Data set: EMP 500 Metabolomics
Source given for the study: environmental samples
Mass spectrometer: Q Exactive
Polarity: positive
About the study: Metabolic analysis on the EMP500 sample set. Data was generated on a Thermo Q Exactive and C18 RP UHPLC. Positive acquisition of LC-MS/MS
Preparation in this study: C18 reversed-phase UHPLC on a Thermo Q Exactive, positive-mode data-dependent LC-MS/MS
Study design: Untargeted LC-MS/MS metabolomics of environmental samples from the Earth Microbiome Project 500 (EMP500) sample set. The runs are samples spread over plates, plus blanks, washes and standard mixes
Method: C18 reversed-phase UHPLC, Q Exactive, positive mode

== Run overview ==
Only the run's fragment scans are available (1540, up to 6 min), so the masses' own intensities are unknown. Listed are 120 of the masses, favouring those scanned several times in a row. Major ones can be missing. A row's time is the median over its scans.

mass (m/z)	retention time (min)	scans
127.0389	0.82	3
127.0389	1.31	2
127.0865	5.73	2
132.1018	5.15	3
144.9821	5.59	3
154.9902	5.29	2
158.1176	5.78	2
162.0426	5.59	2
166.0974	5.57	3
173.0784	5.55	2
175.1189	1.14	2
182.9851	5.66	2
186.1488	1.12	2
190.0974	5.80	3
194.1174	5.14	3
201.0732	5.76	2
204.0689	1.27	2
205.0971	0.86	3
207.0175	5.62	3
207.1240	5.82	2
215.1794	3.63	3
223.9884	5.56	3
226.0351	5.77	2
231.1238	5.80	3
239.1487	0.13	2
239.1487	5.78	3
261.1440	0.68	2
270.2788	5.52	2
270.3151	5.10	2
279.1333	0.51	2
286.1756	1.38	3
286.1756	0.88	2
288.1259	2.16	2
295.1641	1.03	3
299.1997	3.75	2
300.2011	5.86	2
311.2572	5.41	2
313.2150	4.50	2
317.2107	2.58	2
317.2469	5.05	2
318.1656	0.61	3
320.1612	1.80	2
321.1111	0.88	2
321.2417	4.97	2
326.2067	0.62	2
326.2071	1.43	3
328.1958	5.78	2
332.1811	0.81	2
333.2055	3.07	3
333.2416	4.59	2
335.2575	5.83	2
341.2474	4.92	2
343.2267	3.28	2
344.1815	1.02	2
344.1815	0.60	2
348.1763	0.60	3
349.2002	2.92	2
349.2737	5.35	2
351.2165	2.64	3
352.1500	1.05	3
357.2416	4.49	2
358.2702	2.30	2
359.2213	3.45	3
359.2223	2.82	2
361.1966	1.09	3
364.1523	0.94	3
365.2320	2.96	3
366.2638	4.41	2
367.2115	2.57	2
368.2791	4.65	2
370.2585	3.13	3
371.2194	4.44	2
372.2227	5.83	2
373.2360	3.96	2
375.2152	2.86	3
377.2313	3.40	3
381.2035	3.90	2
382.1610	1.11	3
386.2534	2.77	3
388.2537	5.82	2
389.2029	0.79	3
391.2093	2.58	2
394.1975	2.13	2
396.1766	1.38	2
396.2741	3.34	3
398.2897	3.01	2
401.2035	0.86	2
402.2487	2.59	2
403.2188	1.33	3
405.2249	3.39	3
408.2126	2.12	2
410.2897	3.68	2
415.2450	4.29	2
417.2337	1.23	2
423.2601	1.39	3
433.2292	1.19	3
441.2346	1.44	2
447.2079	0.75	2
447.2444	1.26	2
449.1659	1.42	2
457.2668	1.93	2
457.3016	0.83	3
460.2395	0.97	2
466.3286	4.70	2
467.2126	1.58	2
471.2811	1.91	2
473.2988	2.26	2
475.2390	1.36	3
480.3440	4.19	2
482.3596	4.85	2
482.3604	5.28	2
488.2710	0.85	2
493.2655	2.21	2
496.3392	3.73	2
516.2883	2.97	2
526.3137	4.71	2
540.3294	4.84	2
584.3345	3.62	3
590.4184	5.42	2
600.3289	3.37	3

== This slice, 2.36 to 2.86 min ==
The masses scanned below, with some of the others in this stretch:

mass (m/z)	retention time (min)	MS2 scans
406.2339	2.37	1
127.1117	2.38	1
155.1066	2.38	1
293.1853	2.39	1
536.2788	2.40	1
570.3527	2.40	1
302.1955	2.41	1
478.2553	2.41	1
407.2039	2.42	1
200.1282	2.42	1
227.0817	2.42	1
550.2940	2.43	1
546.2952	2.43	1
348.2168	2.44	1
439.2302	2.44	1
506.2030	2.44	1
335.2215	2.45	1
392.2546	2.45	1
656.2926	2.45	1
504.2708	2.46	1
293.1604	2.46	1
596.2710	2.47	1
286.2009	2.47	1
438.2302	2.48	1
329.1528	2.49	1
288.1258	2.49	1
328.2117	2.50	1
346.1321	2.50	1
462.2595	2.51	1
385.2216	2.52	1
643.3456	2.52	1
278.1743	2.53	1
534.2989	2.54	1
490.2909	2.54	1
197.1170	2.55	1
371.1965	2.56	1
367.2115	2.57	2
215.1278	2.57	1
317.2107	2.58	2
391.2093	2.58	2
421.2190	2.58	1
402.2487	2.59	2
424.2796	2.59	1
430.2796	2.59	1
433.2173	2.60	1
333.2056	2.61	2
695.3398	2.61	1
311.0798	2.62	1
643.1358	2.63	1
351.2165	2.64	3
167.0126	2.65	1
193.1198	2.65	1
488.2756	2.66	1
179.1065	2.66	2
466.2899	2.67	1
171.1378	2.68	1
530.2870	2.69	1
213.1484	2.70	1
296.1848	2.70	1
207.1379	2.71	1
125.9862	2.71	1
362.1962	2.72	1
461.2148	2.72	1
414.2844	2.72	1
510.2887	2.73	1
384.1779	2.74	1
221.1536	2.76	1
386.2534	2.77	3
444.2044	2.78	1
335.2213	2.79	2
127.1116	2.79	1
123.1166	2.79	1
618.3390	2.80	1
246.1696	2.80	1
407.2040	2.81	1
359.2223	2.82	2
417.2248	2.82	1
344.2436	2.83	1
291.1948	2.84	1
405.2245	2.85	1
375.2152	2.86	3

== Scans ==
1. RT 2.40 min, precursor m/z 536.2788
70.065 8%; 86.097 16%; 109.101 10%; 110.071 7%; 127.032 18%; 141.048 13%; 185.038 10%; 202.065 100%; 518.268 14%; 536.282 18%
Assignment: Mass differences fit H2O to 518.268. By mass alone: 109.101 C8H13+, 86.097 C5H12N+, 70.065 C4H8N+. Ranked ion formulas (unconfirmed): C27H42N3O6S+, score 0.37.

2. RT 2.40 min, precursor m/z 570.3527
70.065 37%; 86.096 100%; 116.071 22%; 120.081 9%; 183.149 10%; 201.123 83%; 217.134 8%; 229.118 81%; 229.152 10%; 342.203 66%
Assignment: By mass alone: 120.081 C8H10N+, 116.071 C5H10NO2+, 86.096 C5H12N+, 70.065 C4H8N+.

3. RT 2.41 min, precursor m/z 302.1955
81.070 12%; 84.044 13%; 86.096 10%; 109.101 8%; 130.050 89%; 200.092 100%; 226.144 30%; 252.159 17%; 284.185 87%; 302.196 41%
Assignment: Tentatively Glu-C10:0, CCCCCCCCCC(=O)NC(CCC(=O)O)C(=O)O or a related isomer (C15H27NO5, [M+H]+). Estimated probability 0.50.
Candidates for C15H27NO5 [M+H]+, with the chance of each: Glu-C10:0, CCCCCCCCCC(=O)NC(CCC(=O)O)C(=O)O (0.11); none of these (0.89)
Peaks: m/z 302.196 precursor; m/z 284.185 C15H26NO4+ (loss of H2O); m/z 252.159 C14H22NO3+; m/z 226.144 C12H20NO3+ (loss of C3H8O2); m/z 200.092 C9H14NO4+; m/z 130.050 C5H8NO3+; m/z 109.101 C8H13+; m/z 86.096 C5H12N+; m/z 84.044 C4H6NO+; m/z 81.070 C6H9+

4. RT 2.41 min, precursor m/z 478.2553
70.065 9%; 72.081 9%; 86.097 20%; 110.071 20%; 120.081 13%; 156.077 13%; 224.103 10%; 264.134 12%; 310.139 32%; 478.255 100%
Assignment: By mass alone: 120.081 C8H10N+, 86.097 C5H12N+, 72.081 C4H10N+, 70.065 C4H8N+. Ranked ion formulas (unconfirmed): C24H36N3O7+, score 0.36.

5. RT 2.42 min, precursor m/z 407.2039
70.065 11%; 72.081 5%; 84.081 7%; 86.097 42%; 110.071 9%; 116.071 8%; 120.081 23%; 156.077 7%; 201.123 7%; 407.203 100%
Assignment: By mass alone: 120.081 C8H10N+, 116.071 C5H10NO2+, 86.097 C5H12N+, 84.081 C5H10N+, 72.081 C4H10N+, 70.065 C4H8N+.

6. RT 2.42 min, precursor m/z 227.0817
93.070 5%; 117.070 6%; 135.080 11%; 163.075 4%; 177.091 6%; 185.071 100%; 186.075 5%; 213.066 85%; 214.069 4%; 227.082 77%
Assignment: [M+H]+ of C13H10N2O2; best candidate, uncertain: methyl 9H-pyrido[3,4-b]indole-3-carboxylate, COC(=O)c1cc2c(cn1)[nH]c1ccccc12. Estimated probability 0.59.
Candidates for C13H10N2O2 [M+H]+, with the chance of each: methyl 9H-pyrido[3,4-b]indole-3-carboxylate, COC(=O)c1cc2c(cn1)[nH]c1ccccc12 (0.59); COC(=O)c1nccc2c1[nH]c1ccccc12 (0.12); none of these (0.29)
Peaks: m/z 227.082 precursor; m/z 213.066 C12H9N2O2+ (loss of CH2); m/z 185.071 C11H9N2O+ (loss of C2H2O); m/z 117.070 C9H9+

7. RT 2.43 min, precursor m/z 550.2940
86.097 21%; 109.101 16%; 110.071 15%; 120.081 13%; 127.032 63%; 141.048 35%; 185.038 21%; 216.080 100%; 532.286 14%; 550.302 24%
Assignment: Mass differences fit H2O to 532.286. By mass alone: 120.081 C8H10N+, 109.101 C8H13+, 86.097 C5H12N+. Ranked ion formulas (unconfirmed): C28H44N3O6S+, score 0.36.

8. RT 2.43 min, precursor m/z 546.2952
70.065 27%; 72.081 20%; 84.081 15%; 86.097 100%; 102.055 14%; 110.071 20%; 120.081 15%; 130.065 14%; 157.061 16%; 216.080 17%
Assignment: By mass alone: 157.061 C6H9N2O3+, 130.065 C9H8N+, 120.081 C8H10N+, 102.055 C4H8NO2+, 86.097 C5H12N+, 84.081 C5H10N+, 72.081 C4H10N+, 70.065 C4H8N+. Ranked ion formulas (unconfirmed): C32H40N3O5+, score 0.10.

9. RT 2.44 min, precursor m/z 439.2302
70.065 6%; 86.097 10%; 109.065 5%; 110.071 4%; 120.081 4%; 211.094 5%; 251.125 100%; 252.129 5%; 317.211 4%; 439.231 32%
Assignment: By mass alone: 109.065 C7H9O+, 86.097 C5H12N+, 70.065 C4H8N+.

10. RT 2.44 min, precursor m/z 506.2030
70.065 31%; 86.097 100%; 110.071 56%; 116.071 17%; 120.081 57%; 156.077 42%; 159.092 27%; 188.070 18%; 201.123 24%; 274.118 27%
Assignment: Best ion formula, uncertain: C26H28N5O6+. Estimated probability 0.55.
Peaks: m/z 274.118 C14H16N3O3+; m/z 201.123 C9H17N2O3+; m/z 188.070 C11H10NO2+; m/z 159.092 C10H11N2+; m/z 156.077 C6H10N3O2+; m/z 120.081 C8H10N+; m/z 116.071 C5H10NO2+; m/z 110.071 C5H8N3+; m/z 86.097 C5H12N+; m/z 70.065 C4H8N+

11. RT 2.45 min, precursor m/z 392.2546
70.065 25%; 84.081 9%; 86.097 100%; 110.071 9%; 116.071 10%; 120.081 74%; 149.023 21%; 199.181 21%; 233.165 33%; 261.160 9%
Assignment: C21H34N3O4+; most likely C21H33N3O4 as [M+H]+. No structure assigned. Estimated probability 0.96.
Candidates for C21H33N3O4 [M+H]+, with the chance of each: Ile-Phe-Ile, CCC(C)C(N)C(=O)NC(Cc1ccccc1)C(=O)NC(C(=O)O)C(C)CC (0.09); Leu-Phe-Ile, CCC(C)C(NC(=O)C(Cc1ccccc1)NC(=O)C(N)CC(C)C)C(=O)O (0.07); Leu-Phe-Leu, CC(C)CC(N)C(=O)NC(Cc1ccccc1)C(=O)NC(CC(C)C)C(=O)O (0.05); Ile-Phe-Leu, CCC(C)C(N)C(=O)NC(Cc1ccccc1)C(=O)NC(CC(C)C)C(=O)O (0.03); none of these (0.76)
Peaks: m/z 261.160 C15H21N2O2+; m/z 233.165 C14H21N2O+; m/z 199.181 C11H23N2O+; m/z 149.023 C8H5O3+; m/z 120.081 C8H10N+; m/z 116.071 C5H10NO2+; m/z 110.071 C5H8N3+; m/z 86.097 C5H12N+; m/z 84.081 C5H10N+; m/z 70.065 C4H8N+

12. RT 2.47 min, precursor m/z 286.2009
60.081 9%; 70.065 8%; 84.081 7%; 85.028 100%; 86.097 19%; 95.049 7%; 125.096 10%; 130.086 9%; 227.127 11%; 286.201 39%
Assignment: CAR 8:1, C15H27NO4, [M+H]+; acylcarnitine by its class-specific fragments.
Peaks: m/z 286.201 precursor; m/z 227.127 C12H19O4+ (loss of C3H9N); m/z 130.086 C6H12NO2+; m/z 125.096 C8H13O+; m/z 95.049 C6H7O+; m/z 86.097 C5H12N+; m/z 85.028 C4H5O2+; m/z 84.081 C5H10N+; m/z 70.065 C4H8N+; m/z 60.081 C3H10N+

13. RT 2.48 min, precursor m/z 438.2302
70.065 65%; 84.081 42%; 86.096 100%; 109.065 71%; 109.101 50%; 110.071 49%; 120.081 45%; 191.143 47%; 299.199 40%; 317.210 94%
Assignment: Best ion formula, uncertain: C23H36NO5S+. Estimated probability 0.53.
Peaks: m/z 317.210 C20H29O3+; m/z 299.199 C20H27O2+; m/z 191.143 C13H19O+; m/z 120.081 C8H10N+; m/z 109.101 C8H13+; m/z 109.065 C7H9O+; m/z 86.096 C5H12N+; m/z 84.081 C5H10N+; m/z 70.065 C4H8N+

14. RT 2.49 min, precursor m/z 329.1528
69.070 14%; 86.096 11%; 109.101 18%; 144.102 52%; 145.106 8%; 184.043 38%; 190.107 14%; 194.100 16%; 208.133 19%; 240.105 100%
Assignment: Best ion formula, uncertain: C15H25N2O4S+. Estimated probability 0.57.
Peaks: m/z 240.105 C12H18NO2S+ (loss of C3H7NO2); m/z 208.133 C12H18NO2+; m/z 194.100 C11H16NS+; m/z 190.107 C8H16NO4+; m/z 184.043 C8H10NO2S+; m/z 144.102 C7H14NO2+; m/z 109.101 C8H13+; m/z 86.096 C5H12N+; m/z 69.070 C5H9+

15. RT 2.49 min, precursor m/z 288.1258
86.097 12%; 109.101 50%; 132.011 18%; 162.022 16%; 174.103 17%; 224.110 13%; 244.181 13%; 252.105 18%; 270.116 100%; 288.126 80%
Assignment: Ion formula C13H22NO4S+; adduct and structure open. Estimated probability 0.99.
Peaks: m/z 288.126 precursor; m/z 270.116 C13H20NO3S+ (loss of H2O); m/z 252.105 C13H18NO2S+ (loss of 2 H2O); m/z 224.110 C12H18NOS+ (loss of CH2O2 + H2O); m/z 162.022 C5H8NO3S+; m/z 132.011 C4H6NO2S+; m/z 109.101 C8H13+; m/z 86.097 C5H12N+

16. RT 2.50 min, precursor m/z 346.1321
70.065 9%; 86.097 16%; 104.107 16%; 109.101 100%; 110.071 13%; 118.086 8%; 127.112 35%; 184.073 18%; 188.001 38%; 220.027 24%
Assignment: By mass alone: 127.112 C8H15O+, 118.086 C5H12NO2+, 109.101 C8H13+, 104.107 C5H14NO+, 86.097 C5H12N+, 70.065 C4H8N+. Ranked ion formulas (unconfirmed): C15H24NO6S+, score 0.15.

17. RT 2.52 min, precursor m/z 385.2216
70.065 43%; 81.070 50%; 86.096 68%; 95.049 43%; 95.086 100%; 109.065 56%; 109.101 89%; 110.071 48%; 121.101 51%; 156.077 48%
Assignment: By mass alone: 121.101 C9H13+, 109.101 C8H13+, 109.065 C7H9O+, 95.086 C7H11+, 95.049 C6H7O+, 86.096 C5H12N+, 81.070 C6H9+, 70.065 C4H8N+.

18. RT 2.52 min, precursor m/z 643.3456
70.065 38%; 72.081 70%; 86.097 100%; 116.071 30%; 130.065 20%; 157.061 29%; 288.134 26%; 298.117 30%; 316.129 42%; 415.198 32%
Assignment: By mass alone: 157.061 C6H9N2O3+, 130.065 C9H8N+, 116.071 C5H10NO2+, 86.097 C5H12N+, 72.081 C4H10N+, 70.065 C4H8N+.

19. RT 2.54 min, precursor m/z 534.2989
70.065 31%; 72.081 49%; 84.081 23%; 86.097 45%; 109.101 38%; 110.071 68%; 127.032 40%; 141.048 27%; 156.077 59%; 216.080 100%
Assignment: By mass alone: 109.101 C8H13+, 86.097 C5H12N+, 84.081 C5H10N+, 72.081 C4H10N+, 70.065 C4H8N+. Ranked ion formulas (unconfirmed): C28H44N3O5S+, score 0.15.

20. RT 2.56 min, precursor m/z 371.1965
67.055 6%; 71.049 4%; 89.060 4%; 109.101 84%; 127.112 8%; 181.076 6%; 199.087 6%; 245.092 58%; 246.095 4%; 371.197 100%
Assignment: Best ion formula, uncertain: C21H27N2O4+. Estimated probability 0.53.
Peaks: m/z 371.197 precursor; m/z 245.092 C13H13N2O3+; m/z 199.087 C12H11N2O+; m/z 181.076 C12H9N2+; m/z 127.112 C8H15O+; m/z 109.101 C8H13+; m/z 71.049 C4H7O+; m/z 67.055 C5H7+

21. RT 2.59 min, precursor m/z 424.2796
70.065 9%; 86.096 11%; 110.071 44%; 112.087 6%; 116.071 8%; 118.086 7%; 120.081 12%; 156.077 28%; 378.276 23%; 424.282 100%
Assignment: Best formula C22H37N3O5 as [M+H]+; not identified further.
Peaks: m/z 424.282 precursor; m/z 378.276 C21H36N3O3+ (loss of CH2O2); m/z 156.077 C6H10N3O2+; m/z 120.081 C8H10N+; m/z 118.086 C5H12NO2+; m/z 116.071 C5H10NO2+; m/z 112.087 C5H10N3+; m/z 110.071 C5H8N3+; m/z 86.096 C5H12N+; m/z 70.065 C4H8N+

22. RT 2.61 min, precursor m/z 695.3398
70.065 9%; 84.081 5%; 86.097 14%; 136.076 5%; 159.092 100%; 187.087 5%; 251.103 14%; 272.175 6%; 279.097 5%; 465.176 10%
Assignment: By mass alone: 159.092 C10H11N2+, 136.076 C8H10NO+, 86.097 C5H12N+, 70.065 C4H8N+.

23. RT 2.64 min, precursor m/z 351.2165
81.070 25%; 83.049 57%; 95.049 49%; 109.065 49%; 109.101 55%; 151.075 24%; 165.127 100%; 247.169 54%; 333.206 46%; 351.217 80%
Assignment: Ion formula C20H31O5+; adduct and structure open. Estimated probability 0.99.
Peaks: m/z 351.217 precursor; m/z 333.206 C20H29O4+ (loss of H2O); m/z 247.169 C16H23O2+; m/z 165.127 C11H17O+; m/z 151.075 C9H11O2+; m/z 109.101 C8H13+; m/z 109.065 C7H9O+; m/z 95.049 C6H7O+; m/z 83.049 C5H7O+; m/z 81.070 C6H9+

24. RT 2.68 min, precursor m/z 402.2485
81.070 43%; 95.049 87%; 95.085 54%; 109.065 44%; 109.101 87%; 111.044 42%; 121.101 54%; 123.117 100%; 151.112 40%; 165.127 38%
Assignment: Ranked ion formulas (unconfirmed): C20H36NO7+, score 0.83. Assuming C20H36NO7+: assigned product ions: 165.127 C11H17O+, 151.112 C10H15O+, 123.117 C9H15+, 121.101 C9H13+, 111.044 C6H7O2+, 109.101 C8H13+, 109.065 C7H9O+, 95.085 C7H11+, 95.049 C6H7O+, 81.070 C6H9+.

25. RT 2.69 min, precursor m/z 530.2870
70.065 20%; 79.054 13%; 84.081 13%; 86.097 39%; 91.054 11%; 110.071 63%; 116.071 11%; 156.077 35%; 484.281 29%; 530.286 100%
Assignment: Mass differences fit CH2O2 to 484.281. By mass alone: 116.071 C5H10NO2+, 91.054 C7H7+, 86.097 C5H12N+, 84.081 C5H10N+, 79.054 C6H7+, 70.065 C4H8N+. Ranked ion formulas (unconfirmed): C28H40N3O7+, score 0.29.

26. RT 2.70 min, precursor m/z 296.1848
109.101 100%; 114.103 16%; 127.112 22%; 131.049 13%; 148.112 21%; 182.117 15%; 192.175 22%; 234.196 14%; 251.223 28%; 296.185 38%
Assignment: Best ion formula, uncertain: C16H26NO4+. Estimated probability 0.89.
Peaks: m/z 296.185 precursor; m/z 192.175 C13H22N+; m/z 182.117 C10H16NO2+; m/z 148.112 C10H14N+; m/z 131.049 C9H7O+; m/z 127.112 C8H15O+; m/z 109.101 C8H13+

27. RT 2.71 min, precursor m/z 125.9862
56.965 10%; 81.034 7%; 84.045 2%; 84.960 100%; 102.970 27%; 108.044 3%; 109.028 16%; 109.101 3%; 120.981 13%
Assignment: Probably not a sample metabolite as such: calcium adduct ion, CaC3H4NO2+. Estimated probability 0.65.

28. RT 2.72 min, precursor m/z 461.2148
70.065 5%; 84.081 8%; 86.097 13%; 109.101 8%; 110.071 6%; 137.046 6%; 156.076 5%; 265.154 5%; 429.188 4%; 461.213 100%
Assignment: Mass differences fit CH4O to 429.188. By mass alone: 156.076 C6H10N3O2+, 109.101 C8H13+, 86.097 C5H12N+, 84.081 C5H10N+, 70.065 C4H8N+. Ranked ion formulas (unconfirmed): C21H29N6O6+, score 0.38.

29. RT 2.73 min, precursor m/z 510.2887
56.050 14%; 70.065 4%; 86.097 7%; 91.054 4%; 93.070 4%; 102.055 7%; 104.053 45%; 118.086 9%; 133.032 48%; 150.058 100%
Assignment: By mass alone: 118.086 C5H12NO2+, 102.055 C4H8NO2+, 86.097 C5H12N+, 56.050 C3H6N+. Ranked ion formulas (unconfirmed): C27H44NO6S+, score 0.43.

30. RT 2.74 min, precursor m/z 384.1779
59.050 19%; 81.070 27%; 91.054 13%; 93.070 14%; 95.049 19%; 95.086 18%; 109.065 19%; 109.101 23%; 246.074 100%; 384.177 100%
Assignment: Best ion formula, uncertain: C20H27NNaO5+. Estimated probability 0.53.
Peaks: m/z 384.177 precursor; m/z 246.074 C11H13NNaO4+; m/z 109.101 C8H13+; m/z 109.065 C7H9O+; m/z 95.086 C7H11+; m/z 95.049 C6H7O+; m/z 93.070 C7H9+; m/z 91.054 C7H7+; m/z 81.070 C6H9+; m/z 59.050 C3H7O+

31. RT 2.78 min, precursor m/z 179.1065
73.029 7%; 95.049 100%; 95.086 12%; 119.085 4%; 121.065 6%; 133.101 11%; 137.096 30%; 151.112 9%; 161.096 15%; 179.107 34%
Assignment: Ion formula C11H15O2+; adduct and structure open. Estimated probability 1.00.
Peaks: m/z 179.107 precursor; m/z 161.096 C11H13O+ (loss of H2O); m/z 151.112 C10H15O+ (loss of CO); m/z 137.096 C9H13O+ (loss of C2H2O); m/z 133.101 C10H13+ (loss of CH2O2); m/z 121.065 C8H9O+ (loss of C3H6O); m/z 95.086 C7H11+ (loss of C4H4O2); m/z 95.049 C6H7O+ (loss of C5H8O); m/z 73.029 C3H5O2+

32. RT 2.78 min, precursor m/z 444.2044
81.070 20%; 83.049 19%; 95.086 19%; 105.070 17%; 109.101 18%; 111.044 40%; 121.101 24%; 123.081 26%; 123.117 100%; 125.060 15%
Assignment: By mass alone: 125.060 C7H9O2+, 123.117 C9H15+, 123.081 C8H11O+, 121.101 C9H13+, 111.044 C6H7O2+, 109.101 C8H13+, 105.070 C8H9+, 95.086 C7H11+, 83.049 C5H7O+, 81.070 C6H9+. Ranked ion formulas (unconfirmed): C21H34NO7S+, score 0.49.

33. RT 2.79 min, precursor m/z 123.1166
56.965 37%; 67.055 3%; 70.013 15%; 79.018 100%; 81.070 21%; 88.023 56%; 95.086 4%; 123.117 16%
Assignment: Best ion formula, uncertain: C9H15+. Much of the strong signal is not assigned to this ion.

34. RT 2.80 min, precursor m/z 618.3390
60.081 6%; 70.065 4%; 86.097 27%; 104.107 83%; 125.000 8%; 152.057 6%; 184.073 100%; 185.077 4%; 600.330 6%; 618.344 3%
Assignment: C30H53NO10P+; most likely C30H52NO10P as [M+H]+. No structure assigned. Estimated probability 0.75.
Peaks: m/z 618.344 precursor; m/z 600.330 C30H51NO9P+ (loss of H2O); m/z 184.073 C5H15NO4P+; m/z 125.000 C2H6O4P+; m/z 104.107 C5H14NO+; m/z 86.097 C5H12N+; m/z 60.081 C3H10N+

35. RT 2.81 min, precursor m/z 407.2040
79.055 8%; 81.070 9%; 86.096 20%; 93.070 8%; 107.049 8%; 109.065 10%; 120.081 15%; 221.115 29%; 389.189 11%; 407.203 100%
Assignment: By mass alone: 120.081 C8H10N+, 109.065 C7H9O+, 107.049 C7H7O+, 93.070 C7H9+, 86.096 C5H12N+, 81.070 C6H9+, 79.055 C6H7+.

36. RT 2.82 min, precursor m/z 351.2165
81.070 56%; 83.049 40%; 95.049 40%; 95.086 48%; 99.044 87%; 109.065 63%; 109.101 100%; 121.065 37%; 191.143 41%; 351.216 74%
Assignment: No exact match. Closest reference: 5-[2-(furan-3-yl)ethyl]-8-hydroxy-5,6,8a-trimethyl-3,4,4a,6,7,8-hexahydronaphthalene-1-carboxylic acid, CC1CC(O)C2(C)C(C(=O)O)=CCCC2C1(C)CCc1ccoc1 ([M+H]+ 333.2060), shifted by +18.0106 (+H2O). That gives C20H31O5+. The scaffold is a hypothesis.
Peaks: m/z 351.216 precursor; m/z 191.143 C13H19O+; m/z 121.065 C8H9O+; m/z 109.101 C8H13+; m/z 109.065 C7H9O+; m/z 99.044 C5H7O2+; m/z 95.086 C7H11+; m/z 95.049 C6H7O+; m/z 83.049 C5H7O+; m/z 81.070 C6H9+

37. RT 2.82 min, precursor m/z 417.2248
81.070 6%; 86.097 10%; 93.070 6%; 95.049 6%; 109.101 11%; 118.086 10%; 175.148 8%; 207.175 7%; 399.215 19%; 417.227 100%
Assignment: Mass differences fit H2O to 399.215. By mass alone: 118.086 C5H12NO2+, 109.101 C8H13+, 95.049 C6H7O+, 93.070 C7H9+, 86.097 C5H12N+, 81.070 C6H9+. Ranked ion formulas (unconfirmed): C19H33N2O8+, score 0.09.

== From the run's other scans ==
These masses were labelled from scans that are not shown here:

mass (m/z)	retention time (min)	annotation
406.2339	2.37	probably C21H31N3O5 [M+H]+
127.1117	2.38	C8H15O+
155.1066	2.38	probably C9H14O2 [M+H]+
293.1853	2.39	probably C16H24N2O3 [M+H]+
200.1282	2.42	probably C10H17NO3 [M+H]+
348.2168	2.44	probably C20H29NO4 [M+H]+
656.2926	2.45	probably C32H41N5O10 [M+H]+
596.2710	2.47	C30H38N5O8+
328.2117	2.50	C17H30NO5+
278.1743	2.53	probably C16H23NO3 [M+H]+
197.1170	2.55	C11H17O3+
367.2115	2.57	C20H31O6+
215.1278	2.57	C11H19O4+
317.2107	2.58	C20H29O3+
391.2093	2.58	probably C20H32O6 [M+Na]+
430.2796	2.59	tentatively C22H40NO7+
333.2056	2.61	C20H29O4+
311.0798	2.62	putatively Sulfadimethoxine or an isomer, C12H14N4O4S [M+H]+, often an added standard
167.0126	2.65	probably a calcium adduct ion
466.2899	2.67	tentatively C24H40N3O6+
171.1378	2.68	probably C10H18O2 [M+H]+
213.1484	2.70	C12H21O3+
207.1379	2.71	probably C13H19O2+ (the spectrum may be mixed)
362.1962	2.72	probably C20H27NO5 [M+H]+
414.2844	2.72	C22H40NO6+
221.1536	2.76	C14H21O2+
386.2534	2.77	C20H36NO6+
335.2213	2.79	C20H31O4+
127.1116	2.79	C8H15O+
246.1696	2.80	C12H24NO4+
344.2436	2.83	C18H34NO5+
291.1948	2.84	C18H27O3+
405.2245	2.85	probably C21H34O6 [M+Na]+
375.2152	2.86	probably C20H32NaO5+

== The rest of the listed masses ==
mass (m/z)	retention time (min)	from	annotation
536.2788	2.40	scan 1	unlabelled
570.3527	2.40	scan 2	unlabelled
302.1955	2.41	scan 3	tentatively Glu-C10:0 or an isomer, C15H27NO5 [M+H]+
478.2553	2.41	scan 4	unlabelled
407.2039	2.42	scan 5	unlabelled
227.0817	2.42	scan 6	tentatively methyl 9H-pyrido[3,4-b]indole-3-carboxylate, C13H10N2O2 [M+H]+
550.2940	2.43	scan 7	unlabelled
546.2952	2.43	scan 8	unlabelled
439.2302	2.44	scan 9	unlabelled
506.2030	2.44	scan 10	tentatively C26H28N5O6+
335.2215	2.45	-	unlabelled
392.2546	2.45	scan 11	probably C21H33N3O4 [M+H]+
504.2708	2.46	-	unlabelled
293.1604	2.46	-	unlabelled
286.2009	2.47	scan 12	CAR 8:1, C15H27NO4 [M+H]+
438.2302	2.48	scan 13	tentatively C23H36NO5S+
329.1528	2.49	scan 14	tentatively C15H25N2O4S+
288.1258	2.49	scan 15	C13H22NO4S+
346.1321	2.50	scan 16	unlabelled
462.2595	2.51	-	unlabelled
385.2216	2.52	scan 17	unlabelled
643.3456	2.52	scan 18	unlabelled
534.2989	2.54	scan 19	unlabelled
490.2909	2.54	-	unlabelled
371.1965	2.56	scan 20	tentatively C21H27N2O4+
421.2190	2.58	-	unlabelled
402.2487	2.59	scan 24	unlabelled
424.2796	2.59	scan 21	probably C22H37N3O5 [M+H]+
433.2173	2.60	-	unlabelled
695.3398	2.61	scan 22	unlabelled
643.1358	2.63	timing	probably [2M+Na]+ of the molecule that gives 311.0798 (putatively Sulfadimethoxine or an isomer), often an added standard
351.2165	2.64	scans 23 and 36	C20H31O5+
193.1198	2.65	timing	probably [M+Na]+ of the molecule that gives 171.1378 (C10H18O2)
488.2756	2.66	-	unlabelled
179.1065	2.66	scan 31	C11H15O2+
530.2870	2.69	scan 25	unlabelled
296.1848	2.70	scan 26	tentatively C16H26NO4+
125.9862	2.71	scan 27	probably a calcium adduct ion
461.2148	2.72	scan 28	unlabelled
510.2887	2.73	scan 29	unlabelled
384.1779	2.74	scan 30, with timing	probably [M+Na]+ of the molecule that gives 362.1962 (C20H27NO5)
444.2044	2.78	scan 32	unlabelled
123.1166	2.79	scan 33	tentatively C9H15+ (the spectrum may be mixed)
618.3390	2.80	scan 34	probably C30H52NO10P [M+H]+
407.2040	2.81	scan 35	unlabelled
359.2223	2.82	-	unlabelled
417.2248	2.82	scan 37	unlabelled

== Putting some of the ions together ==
- At 2.62 min, 2 masses probably come from one molecule, putatively Sulfadimethoxine or an isomer (C12H14N4O4S), often an added standard: 311.0798 [M+H]+ and 643.1358 [2M+Na]+.
- At 2.68 min, 2 masses probably come from one molecule, C10H18O2: 171.1378 [M+H]+ and 193.1198 [M+Na]+.
- At 2.72 min, 2 masses probably come from one molecule, C20H27NO5: 362.1962 [M+H]+ and 384.1779 [M+Na]+.